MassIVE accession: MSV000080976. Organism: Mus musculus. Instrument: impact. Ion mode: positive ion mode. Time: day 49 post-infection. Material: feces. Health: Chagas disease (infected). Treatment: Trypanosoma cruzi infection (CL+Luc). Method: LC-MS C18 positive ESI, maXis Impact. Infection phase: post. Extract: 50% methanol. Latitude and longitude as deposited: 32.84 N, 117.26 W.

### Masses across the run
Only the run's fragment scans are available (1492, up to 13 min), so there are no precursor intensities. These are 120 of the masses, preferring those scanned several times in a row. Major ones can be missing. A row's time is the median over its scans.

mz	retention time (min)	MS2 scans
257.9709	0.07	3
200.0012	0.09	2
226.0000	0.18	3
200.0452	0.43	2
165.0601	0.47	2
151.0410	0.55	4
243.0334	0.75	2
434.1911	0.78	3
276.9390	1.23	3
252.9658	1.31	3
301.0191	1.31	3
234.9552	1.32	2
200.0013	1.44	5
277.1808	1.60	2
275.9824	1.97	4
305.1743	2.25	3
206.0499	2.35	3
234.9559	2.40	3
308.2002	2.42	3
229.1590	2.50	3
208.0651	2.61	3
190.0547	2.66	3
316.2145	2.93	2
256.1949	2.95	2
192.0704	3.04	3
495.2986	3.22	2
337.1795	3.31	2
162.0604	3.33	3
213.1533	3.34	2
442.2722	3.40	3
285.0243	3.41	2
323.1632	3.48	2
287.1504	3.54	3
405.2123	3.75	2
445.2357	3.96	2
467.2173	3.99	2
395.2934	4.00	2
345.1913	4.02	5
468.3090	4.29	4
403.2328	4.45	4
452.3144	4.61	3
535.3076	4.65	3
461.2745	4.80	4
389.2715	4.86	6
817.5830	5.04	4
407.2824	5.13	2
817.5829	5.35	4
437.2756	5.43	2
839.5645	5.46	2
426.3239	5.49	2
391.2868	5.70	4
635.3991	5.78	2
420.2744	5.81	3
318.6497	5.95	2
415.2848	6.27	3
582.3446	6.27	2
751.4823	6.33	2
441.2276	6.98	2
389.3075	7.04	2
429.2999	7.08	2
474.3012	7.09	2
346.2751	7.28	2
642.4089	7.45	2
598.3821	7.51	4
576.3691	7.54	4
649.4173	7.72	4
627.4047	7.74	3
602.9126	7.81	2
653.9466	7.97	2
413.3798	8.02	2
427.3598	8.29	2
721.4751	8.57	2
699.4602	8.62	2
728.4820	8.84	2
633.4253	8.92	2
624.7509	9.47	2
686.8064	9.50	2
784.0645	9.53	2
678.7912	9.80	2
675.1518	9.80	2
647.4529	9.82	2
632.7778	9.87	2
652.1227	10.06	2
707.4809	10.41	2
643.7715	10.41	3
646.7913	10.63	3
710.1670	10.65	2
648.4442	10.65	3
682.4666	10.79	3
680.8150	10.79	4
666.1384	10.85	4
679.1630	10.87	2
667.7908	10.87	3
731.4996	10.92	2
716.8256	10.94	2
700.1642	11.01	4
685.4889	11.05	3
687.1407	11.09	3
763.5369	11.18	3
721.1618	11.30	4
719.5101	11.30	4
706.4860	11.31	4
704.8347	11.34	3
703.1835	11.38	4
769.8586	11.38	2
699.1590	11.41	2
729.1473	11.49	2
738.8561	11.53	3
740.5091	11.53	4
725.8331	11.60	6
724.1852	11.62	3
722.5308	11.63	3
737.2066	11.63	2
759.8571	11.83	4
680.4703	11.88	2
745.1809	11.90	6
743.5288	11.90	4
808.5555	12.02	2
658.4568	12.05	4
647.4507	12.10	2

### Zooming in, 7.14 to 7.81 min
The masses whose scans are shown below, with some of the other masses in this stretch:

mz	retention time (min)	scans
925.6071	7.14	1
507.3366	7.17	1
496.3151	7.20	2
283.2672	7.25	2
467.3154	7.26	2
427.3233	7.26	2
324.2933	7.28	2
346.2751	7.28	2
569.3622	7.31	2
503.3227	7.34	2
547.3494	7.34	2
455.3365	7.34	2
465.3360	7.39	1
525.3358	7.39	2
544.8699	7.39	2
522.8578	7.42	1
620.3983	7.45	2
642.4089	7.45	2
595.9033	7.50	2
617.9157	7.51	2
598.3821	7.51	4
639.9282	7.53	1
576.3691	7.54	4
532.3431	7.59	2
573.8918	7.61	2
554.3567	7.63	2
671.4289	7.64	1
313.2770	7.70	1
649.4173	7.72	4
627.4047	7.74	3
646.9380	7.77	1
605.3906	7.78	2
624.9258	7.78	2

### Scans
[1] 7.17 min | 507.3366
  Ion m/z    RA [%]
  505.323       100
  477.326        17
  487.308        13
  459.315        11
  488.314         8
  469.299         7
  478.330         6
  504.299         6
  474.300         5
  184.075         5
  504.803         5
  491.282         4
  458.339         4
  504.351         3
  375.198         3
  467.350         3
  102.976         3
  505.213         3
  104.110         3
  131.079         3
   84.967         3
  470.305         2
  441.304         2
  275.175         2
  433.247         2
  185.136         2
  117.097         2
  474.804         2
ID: Candidate ion formulas, none certain: C29H47O7+, score 0.18. Neutral losses: CH2O to 477.326.

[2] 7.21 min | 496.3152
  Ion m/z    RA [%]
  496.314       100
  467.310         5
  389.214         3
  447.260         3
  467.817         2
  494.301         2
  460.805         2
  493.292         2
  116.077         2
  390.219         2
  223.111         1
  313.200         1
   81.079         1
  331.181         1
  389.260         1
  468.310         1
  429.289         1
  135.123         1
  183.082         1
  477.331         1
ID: Best ion formula, uncertain: C24H48O8P+. What was isolated is the M+1 isotope of that ion.

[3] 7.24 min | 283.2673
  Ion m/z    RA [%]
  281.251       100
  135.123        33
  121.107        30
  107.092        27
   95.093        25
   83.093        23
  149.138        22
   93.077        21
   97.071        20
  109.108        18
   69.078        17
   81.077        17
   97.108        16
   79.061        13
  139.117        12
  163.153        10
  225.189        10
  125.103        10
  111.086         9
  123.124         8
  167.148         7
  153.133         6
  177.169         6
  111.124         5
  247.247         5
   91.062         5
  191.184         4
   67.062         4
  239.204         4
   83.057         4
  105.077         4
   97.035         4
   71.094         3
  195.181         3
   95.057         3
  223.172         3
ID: Best ion formula, uncertain: C18H35O2+. Some main peaks are unassigned, so the spectrum may be mixed.

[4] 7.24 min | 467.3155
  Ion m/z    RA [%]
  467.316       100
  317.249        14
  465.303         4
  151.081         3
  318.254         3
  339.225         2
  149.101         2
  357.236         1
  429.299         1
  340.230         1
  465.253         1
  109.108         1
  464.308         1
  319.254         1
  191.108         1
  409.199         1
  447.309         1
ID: Best ion formula, uncertain: C28H44NaO4+. A better scan would help confirm this.
Annotated peaks:
m/z 467.316 precursor
m/z 191.108 C12H15O2+

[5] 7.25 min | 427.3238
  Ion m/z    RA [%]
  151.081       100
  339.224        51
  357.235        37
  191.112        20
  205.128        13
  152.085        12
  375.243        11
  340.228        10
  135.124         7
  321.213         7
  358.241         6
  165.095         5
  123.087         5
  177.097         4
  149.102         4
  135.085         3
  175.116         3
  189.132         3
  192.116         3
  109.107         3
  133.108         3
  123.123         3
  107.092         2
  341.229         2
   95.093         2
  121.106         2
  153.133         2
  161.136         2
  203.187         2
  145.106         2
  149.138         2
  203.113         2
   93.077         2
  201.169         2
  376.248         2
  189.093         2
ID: C28H43O3+; most likely C28H42O3 as [M+H]+. No structure assigned. Some main peaks are unassigned, so the spectrum may be mixed.

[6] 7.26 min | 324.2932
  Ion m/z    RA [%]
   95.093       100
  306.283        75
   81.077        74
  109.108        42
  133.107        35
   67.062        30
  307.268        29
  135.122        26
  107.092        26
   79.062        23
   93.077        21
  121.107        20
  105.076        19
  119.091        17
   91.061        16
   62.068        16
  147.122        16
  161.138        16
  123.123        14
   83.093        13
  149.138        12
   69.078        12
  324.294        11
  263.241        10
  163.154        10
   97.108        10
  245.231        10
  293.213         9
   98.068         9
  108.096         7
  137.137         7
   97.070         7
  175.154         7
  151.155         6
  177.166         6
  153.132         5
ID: Best ion formula, uncertain: C20H38NO2+. A better scan would help confirm this.

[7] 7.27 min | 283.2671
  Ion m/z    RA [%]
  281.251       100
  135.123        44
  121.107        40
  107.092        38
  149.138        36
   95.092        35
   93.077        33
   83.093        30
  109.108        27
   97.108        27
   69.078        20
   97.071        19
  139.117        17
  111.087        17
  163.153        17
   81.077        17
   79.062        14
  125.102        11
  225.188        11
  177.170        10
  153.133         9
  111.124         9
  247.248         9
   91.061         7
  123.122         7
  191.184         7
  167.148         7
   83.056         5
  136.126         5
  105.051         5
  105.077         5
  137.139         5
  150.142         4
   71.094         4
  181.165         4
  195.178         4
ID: Best ion formula, uncertain: C18H35O2+. Some main peaks are unassigned, so the spectrum may be mixed.

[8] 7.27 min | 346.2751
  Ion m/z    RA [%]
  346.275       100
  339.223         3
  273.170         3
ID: Best ion formula, uncertain: C22H36NO2+. A better scan would help confirm this.

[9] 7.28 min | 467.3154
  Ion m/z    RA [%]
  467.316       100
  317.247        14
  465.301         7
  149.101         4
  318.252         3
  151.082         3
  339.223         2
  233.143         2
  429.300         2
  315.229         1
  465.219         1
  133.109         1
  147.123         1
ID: Best ion formula, uncertain: C28H44NaO4+. A better scan would help confirm this.

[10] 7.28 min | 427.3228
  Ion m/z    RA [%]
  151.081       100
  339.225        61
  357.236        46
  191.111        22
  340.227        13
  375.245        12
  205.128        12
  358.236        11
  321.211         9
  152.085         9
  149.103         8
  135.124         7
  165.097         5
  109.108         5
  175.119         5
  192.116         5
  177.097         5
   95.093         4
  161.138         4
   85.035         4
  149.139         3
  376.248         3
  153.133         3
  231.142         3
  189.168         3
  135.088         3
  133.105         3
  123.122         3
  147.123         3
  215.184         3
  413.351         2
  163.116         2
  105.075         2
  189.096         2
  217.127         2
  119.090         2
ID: Best ion formula, uncertain: C28H43O3+. Some main peaks are unassigned, so the spectrum may be mixed.

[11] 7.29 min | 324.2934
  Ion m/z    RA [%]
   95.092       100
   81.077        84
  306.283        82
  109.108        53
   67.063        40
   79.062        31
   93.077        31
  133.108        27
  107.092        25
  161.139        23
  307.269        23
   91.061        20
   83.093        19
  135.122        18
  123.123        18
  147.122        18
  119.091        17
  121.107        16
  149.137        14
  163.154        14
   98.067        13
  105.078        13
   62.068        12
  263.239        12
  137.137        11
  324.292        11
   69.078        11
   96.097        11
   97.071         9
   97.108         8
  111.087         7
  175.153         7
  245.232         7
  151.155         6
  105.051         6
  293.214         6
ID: Best ion formula, uncertain: C20H38NO2+. A better scan would help confirm this. Some main peaks are unassigned, so the spectrum may be mixed.

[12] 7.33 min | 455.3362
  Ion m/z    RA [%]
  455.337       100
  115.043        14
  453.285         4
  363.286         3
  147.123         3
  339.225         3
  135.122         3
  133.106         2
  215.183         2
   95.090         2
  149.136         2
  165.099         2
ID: Best ion formula, uncertain: C24H48NaO6+. A better scan would help confirm this.

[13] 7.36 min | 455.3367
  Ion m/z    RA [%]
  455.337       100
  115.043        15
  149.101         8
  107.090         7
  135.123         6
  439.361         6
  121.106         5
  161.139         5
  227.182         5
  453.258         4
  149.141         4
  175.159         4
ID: Best ion formula, uncertain: C24H48NaO6+. A better scan would help confirm this.

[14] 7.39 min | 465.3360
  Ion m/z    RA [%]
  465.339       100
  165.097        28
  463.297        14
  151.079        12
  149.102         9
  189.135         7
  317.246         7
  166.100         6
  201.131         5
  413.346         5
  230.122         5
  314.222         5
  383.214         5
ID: Best ion formula, uncertain: C29H46NaO3+. Another ion of the same compound would help confirm this.

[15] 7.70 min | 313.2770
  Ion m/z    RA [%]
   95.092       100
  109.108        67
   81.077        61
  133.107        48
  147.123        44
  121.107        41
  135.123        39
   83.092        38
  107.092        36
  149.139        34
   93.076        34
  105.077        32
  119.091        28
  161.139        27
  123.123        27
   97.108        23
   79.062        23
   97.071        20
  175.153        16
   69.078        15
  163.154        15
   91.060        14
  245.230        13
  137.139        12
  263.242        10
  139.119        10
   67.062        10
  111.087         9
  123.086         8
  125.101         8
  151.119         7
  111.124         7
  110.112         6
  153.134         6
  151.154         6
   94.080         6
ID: Best ion formula, uncertain: C19H37O3+. A better scan would help confirm this. Some main peaks are unassigned, so the spectrum may be mixed.

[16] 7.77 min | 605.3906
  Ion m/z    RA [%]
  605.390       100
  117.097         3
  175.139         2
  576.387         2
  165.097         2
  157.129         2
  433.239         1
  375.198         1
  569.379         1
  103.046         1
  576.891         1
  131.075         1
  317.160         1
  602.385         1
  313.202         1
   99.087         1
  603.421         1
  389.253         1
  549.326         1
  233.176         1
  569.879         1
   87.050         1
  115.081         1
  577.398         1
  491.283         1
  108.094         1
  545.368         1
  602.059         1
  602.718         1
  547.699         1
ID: Neutral losses: CO to 577.398, C4H8 to 549.326, C2H4O2 to 545.368.

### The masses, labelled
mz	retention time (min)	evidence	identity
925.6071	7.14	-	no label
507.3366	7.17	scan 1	no label
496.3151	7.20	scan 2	perhaps an isotope peak of C24H48O8P+, in a PEG-type series, so probably a contaminant
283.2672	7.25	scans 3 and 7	tentatively C18H35O2+ (the spectrum may be mixed)
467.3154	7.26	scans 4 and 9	tentatively C28H44NaO4+
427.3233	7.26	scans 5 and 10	probably C28H42O3 [M+H]+ (the spectrum may be mixed)
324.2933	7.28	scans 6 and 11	tentatively C20H38NO2+
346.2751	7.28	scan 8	tentatively C22H36NO2+
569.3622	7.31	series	probably a PEG-type polymer or detergent, in a series with steps of C2H4O
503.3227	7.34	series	probably a PEG-type polymer or detergent, in a series with steps of C2H4O
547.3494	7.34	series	probably a PEG-type polymer or detergent, in a series with steps of C2H4O
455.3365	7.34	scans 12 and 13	tentatively C24H48NaO6+
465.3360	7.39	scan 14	tentatively C29H46NaO3+
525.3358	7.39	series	probably a PEG-type polymer or detergent, in a series with steps of C2H4O
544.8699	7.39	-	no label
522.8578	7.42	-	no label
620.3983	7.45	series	probably a PEG-type polymer or detergent, in a series with steps of C2H4O
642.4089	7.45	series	probably a PEG-type polymer or detergent, in a series with steps of C2H4O
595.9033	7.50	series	probably a PEG-type polymer or detergent, in a series with steps of C2H4O
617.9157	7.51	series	probably a PEG-type polymer or detergent, in a series with steps of C2H4O
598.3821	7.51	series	probably a PEG-type polymer or detergent, in a series with steps of C2H4O
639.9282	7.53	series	probably a PEG-type polymer or detergent, in a series with steps of C2H4O
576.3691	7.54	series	probably a PEG-type polymer or detergent, in a series with steps of C2H4O
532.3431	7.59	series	probably a PEG-type polymer or detergent, in a series with steps of C2H4O
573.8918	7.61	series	probably a PEG-type polymer or detergent, in a series with steps of C2H4O
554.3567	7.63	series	probably a PEG-type polymer or detergent, in a series with steps of C2H4O
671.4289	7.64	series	probably a PEG-type polymer or detergent, in a series with steps of C2H4O
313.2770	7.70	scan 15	tentatively C19H37O3+ (the spectrum may be mixed)
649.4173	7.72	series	probably a PEG-type polymer or detergent, in a series with steps of C2H4O
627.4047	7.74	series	probably a PEG-type polymer or detergent, in a series with steps of C2H4O
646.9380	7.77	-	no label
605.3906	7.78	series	probably a PEG-type polymer or detergent, in a series with steps of C2H4O
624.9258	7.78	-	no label